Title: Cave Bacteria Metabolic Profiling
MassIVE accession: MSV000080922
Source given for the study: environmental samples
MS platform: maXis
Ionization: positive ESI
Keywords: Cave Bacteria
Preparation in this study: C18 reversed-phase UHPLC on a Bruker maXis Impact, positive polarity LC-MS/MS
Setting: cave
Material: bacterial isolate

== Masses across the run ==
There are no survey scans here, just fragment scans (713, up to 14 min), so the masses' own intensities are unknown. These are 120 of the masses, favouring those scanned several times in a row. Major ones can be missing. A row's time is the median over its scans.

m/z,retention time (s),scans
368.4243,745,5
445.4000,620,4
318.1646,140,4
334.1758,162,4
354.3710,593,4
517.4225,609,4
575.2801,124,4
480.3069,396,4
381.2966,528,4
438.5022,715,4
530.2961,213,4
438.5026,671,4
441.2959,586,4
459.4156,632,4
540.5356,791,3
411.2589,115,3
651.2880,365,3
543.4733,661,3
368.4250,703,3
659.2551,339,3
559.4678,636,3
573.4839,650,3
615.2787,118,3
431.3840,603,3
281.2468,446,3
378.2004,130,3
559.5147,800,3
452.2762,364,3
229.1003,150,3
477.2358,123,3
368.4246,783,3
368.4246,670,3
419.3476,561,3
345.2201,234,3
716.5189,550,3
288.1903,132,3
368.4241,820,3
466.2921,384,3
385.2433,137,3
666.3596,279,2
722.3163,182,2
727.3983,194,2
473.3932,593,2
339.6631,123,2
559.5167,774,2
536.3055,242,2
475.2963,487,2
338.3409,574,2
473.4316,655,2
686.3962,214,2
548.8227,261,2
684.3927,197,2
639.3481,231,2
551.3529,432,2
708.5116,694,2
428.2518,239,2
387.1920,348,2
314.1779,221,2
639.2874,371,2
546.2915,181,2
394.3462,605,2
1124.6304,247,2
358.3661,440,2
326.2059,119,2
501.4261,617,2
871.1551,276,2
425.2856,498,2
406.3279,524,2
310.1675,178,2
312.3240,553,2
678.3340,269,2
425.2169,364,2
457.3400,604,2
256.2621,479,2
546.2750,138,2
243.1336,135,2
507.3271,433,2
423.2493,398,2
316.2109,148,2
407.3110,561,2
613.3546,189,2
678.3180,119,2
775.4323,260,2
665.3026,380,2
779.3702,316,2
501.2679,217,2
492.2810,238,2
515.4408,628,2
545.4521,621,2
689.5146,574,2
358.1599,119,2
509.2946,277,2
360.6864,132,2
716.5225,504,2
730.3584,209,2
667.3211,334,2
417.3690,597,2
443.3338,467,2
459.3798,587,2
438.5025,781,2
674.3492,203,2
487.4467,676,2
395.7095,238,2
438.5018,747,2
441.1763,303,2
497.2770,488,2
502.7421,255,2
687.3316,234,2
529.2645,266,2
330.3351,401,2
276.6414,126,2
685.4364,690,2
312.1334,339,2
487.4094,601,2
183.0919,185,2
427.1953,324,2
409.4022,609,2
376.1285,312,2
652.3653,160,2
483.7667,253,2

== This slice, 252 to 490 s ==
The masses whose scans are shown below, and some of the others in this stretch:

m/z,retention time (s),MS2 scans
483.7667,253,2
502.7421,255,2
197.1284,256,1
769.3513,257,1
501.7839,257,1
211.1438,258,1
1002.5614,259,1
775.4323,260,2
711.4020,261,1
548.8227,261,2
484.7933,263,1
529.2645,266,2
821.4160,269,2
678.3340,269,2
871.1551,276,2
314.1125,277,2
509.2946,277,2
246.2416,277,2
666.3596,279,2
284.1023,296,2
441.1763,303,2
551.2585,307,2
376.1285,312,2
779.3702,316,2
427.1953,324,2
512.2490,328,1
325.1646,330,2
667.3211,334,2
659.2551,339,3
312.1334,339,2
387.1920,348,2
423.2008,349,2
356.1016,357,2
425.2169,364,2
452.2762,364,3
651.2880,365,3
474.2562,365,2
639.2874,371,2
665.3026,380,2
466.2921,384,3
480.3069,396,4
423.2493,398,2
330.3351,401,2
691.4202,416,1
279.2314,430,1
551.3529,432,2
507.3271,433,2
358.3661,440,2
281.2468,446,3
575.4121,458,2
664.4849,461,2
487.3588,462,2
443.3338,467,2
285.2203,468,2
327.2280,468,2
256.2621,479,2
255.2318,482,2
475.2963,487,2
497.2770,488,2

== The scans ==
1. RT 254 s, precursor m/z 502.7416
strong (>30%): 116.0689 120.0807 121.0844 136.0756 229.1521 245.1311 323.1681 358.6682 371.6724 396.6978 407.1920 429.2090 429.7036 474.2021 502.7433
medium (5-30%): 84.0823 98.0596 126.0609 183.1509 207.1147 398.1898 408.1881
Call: Small ions: 121.0844 C5H13O3+, 116.0689 C5H10NO2+, 84.0823 C5H10N+. Commonly read as 84.0823 (lysine or pipecolate immonium), though other structures fit. No formula scored well. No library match.

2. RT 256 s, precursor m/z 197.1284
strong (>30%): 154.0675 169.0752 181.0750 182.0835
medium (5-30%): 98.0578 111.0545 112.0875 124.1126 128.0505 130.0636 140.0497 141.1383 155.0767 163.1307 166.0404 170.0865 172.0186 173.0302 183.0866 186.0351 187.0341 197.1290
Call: Ion formula probably C10H17N2O2+. Possibly formed in the source. Some main peaks are unassigned, so the spectrum may be mixed.

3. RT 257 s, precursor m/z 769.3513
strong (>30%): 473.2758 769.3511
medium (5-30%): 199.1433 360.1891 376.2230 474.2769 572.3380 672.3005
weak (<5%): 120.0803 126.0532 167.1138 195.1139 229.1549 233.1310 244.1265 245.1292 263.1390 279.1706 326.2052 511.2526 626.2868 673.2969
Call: Likely formula C39H50N6O9 ([M+Na]+, ion C39H50N6NaO9+). This ion alone may not settle the call.

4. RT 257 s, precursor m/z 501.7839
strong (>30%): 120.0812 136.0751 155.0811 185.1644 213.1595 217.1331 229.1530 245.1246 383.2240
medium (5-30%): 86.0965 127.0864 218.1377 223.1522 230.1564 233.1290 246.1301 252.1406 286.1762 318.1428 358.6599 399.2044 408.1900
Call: Small ions: 86.0965 C5H12N+. Commonly read as 86.0965 (leucine or isoleucine immonium), though other structures fit. No formula scored well. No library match.

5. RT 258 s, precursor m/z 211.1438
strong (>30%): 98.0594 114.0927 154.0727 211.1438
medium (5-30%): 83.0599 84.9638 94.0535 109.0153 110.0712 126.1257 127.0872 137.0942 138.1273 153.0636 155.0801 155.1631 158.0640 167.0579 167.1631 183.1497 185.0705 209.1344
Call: Tentatively Cyclo(proline-leucine), CC(C)CC1NC(=O)C2CCCN2C1=O or a related isomer (C11H18N2O2, [M+H]+). Class: Carboxylic acids and derivatives.
Peak assignments:
  m/z 83.0599 C4H7N2+
  m/z 98.0594 C5H8NO+
  m/z 114.0927 C6H12NO+
  m/z 127.0872 C6H11N2O+
  m/z 138.1273 C9H16N+
  m/z 155.0801 C7H11N2O2+
  m/z 183.1497 C10H19N2O+
  m/z 211.1438 C11H19N2O2+ (precursor)

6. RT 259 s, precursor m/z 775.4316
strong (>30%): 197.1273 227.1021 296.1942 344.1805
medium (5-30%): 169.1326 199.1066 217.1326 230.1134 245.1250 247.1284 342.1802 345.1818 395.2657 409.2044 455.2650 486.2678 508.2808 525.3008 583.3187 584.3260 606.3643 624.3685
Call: Ion formula probably C40H60N6NaO8+. This ion alone may not settle the call.

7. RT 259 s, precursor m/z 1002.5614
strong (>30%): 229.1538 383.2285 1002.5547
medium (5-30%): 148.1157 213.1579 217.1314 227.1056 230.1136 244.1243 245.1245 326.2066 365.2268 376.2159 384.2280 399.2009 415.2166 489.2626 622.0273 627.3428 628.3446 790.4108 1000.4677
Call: Likely formula C52H75N9O11 ([M+H]+, ion C52H76N9O11+). This scan alone may not settle the call.

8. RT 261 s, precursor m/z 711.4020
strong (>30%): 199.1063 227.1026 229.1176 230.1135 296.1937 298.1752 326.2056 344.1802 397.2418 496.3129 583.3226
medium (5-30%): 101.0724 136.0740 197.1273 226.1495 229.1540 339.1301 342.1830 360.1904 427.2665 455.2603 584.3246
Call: Small ions: 101.0724 C4H9N2O+. No formula scored well. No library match.

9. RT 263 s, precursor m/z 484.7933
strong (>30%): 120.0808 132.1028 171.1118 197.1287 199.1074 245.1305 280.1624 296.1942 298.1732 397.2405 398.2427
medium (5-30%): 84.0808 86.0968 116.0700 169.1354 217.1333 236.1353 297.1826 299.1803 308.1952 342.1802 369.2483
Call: Small ions: 169.1354 C9H17N2O+, 116.0700 C5H10NO2+, 86.0968 C5H12N+, 84.0808 C5H10N+. Commonly read as 86.0968 (leucine or isoleucine immonium), 84.0808 (lysine or pipecolate immonium), though other structures fit. No formula scored well. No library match.

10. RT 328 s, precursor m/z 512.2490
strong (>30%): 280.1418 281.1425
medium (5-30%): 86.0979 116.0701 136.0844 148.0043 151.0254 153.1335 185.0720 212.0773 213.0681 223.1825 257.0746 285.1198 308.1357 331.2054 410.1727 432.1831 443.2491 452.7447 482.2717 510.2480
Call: Small ions: 116.0701 C5H10NO2+, 86.0979 C5H12N+. Commonly read as 86.0979 (leucine or isoleucine immonium), though other structures fit. No formula scored well. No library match.

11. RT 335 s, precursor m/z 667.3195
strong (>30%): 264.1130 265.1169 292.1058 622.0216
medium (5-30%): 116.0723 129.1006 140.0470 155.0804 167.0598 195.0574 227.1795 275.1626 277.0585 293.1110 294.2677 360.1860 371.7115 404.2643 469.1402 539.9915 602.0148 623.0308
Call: Small ions: 116.0723 C5H10NO2+. No formula scored well. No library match.

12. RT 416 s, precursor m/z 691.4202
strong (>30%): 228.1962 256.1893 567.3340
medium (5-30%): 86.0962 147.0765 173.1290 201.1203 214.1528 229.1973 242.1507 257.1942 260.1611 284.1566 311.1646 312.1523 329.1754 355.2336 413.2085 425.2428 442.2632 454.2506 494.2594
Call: Small ions: 86.0962 C5H12N+. Commonly read as 86.0962 (leucine or isoleucine immonium), though other structures fit. No formula scored well. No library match.

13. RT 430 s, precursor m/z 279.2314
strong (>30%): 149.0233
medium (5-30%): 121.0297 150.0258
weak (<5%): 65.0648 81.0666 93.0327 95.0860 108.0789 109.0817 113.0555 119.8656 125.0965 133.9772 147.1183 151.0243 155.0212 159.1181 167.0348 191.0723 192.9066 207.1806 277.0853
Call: Ion formula probably C18H31O2+. This ion alone may not settle the call. Some main peaks are unassigned, so the spectrum may be mixed.

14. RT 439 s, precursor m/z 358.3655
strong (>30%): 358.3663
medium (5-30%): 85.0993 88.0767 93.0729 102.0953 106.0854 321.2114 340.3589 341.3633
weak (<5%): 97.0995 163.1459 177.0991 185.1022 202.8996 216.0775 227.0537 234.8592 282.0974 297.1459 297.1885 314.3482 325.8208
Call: Ion formula probably C22H48NO2+. This scan alone may not settle the call.

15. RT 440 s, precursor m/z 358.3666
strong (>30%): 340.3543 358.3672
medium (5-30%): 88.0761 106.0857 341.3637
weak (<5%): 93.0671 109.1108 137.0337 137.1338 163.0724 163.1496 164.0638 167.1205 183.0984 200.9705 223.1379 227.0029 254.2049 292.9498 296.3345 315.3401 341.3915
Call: Ion formula probably C22H48NO2+.
Peak assignments:
  m/z 88.0761 C4H10NO+
  m/z 106.0857 C4H12NO2+
  m/z 137.1338 C10H17+
  m/z 163.1496 C12H19+
  m/z 296.3345 C20H42N+
  m/z 340.3543 C22H46NO+

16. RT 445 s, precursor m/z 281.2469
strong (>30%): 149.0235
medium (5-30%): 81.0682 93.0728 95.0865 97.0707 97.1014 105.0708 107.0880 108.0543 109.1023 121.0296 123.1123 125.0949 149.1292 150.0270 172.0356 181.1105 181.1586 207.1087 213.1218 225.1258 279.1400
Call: Ion formula probably C18H33O2+. This scan alone may not settle the call. Some main peaks are unassigned, so the spectrum may be mixed.

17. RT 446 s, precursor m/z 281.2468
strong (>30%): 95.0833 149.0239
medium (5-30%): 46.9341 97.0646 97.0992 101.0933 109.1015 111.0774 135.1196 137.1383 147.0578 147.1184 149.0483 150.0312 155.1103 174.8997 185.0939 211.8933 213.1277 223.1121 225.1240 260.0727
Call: Ion formula probably C18H33O2+. This scan alone may not settle the call. Some main peaks are unassigned, so the spectrum may be mixed.

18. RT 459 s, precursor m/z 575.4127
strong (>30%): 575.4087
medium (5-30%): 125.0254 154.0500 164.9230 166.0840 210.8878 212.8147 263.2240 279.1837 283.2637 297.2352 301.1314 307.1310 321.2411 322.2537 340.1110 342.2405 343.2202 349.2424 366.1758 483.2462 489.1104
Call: Ion formula probably C29H60NaO9+. This ion alone may not settle the call.

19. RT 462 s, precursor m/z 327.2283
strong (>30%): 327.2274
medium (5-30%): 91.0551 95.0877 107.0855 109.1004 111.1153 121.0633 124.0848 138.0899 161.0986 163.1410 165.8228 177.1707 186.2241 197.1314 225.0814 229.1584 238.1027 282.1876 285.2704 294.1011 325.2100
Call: Composition C20H32NaO2+; not identified further. This ion alone may not settle the call.

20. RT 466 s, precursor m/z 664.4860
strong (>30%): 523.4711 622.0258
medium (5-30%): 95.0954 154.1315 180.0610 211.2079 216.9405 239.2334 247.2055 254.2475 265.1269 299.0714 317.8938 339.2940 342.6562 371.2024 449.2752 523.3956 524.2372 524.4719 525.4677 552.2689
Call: Ion formula probably C35H71NO8P+.
Peak assignments:
  m/z 211.2079 C14H27O+
  m/z 247.2055 C17H27O+
  m/z 254.2475 C16H32NO+
  m/z 523.4711 C33H63O4+

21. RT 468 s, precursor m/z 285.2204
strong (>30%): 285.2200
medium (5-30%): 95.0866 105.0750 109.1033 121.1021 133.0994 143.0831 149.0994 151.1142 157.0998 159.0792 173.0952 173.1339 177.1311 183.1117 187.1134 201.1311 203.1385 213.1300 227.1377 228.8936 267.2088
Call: Ion formula probably C20H29O+.

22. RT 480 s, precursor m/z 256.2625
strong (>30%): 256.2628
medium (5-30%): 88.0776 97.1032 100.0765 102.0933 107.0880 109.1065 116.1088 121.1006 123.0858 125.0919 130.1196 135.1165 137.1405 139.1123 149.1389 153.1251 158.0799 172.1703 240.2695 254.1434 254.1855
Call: Ion formula probably C16H34NO+. This scan alone may not settle the call.

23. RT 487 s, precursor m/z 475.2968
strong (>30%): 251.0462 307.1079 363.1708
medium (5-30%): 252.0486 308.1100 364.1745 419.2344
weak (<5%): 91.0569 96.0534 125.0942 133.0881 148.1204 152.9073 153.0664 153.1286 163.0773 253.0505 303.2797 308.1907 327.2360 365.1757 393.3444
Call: [M+H]+ of C28H43O4P; best candidate, uncertain: bis(2,4-ditert-butylphenyl) hydrogen phosphate, CC(C)(C)c1ccc(OP(=O)(O)Oc2ccc(C(C)(C)C)cc2C(C)(C)C)c(C(C)(C)C)c1.
Structure candidates for C28H43O4P [M+H]+, most likely first:
  0.54 bis(2,4-ditert-butylphenyl) hydrogen phosphate, CC(C)(C)c1ccc(OP(=O)(O)Oc2ccc(C(C)(C)C)cc2C(C)(C)C)c(C(C)(C)C)c1
  0.46 not listed
Peak assignments:
  m/z 251.0462 C12H12O4P+
  m/z 307.1079 C16H20O4P+
  m/z 363.1708 C20H28O4P+
  m/z 419.2344 C24H36O4P+

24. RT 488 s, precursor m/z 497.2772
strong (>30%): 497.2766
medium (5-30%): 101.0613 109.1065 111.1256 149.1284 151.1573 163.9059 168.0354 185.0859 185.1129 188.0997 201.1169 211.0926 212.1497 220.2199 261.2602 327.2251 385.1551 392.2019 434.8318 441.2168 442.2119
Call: Comes out with scan 23, and the two masses fit one molecule, C28H43O4P, as [M+H]+ there and [M+Na]+ here. That would make the ion C28H43NaO4P+.

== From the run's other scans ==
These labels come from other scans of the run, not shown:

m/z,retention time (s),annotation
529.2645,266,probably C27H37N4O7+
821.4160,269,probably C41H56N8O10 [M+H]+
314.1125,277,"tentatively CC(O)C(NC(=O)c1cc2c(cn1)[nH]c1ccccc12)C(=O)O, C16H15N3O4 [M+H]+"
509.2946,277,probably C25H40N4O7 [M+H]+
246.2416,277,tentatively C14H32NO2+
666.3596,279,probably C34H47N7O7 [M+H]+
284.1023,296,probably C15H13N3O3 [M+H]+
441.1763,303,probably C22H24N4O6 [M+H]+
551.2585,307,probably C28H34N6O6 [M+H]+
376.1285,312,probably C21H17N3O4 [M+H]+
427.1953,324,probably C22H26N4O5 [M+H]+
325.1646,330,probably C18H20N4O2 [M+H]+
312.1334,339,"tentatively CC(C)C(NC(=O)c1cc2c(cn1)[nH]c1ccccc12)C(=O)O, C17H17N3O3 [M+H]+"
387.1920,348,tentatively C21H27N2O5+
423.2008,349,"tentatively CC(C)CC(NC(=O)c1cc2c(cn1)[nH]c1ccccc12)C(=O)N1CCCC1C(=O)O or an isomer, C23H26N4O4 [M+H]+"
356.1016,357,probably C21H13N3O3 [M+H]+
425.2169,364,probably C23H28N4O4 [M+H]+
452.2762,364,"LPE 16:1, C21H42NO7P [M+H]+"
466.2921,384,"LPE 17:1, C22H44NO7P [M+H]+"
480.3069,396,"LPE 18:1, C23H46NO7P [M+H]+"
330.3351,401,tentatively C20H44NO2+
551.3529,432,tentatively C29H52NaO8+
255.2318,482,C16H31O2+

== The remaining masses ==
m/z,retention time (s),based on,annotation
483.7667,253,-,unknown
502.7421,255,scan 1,unknown
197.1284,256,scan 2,tentatively C10H17N2O2+ (the spectrum may be mixed)
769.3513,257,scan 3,probably C39H50N6O9 [M+Na]+
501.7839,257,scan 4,unknown
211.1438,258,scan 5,"tentatively Cyclo(proline-leucine) or an isomer, C11H18N2O2 [M+H]+"
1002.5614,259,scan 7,probably C52H75N9O11 [M+H]+
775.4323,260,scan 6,tentatively C40H60N6NaO8+
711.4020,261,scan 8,unknown
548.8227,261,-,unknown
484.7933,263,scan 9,unknown
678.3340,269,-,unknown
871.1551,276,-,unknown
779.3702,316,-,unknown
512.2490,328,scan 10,unknown
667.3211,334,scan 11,unknown
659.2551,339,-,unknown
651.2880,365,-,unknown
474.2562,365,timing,probably [M+Na]+ of the molecule that gives 452.2762 (LPE 16:1)
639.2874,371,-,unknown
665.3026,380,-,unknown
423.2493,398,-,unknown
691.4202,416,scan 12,unknown
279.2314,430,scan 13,tentatively C18H31O2+ (the spectrum may be mixed)
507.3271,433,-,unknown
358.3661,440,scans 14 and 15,tentatively C22H48NO2+
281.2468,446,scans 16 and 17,tentatively C18H33O2+ (the spectrum may be mixed)
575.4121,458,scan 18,tentatively C29H60NaO9+
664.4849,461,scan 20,tentatively C35H71NO8P+
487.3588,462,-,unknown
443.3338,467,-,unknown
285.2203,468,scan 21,tentatively C20H29O+
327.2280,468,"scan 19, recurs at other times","probably C20H32NaO2+ (perhaps background, or a peak's tail)"
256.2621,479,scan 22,tentatively C16H34NO+
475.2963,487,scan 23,"tentatively bis(2,4-ditert-butylphenyl) hydrogen phosphate, C28H43O4P [M+H]+, usually a lab contaminant"
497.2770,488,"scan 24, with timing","probably [M+Na]+ of the molecule that gives 475.2963 (C28H43O4P), usually a lab contaminant"

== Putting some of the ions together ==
- At 364 s, 2 masses probably come from one molecule, LPE 16:1 (C21H42NO7P): 452.2762 [M+H]+ and 474.2562 [M+Na]+.
- At 487 s, 2 masses probably come from one molecule, tentatively bis(2,4-ditert-butylphenyl) hydrogen phosphate (C28H43O4P), usually a lab contaminant: 475.2963 [M+H]+ and 497.2770 [M+Na]+.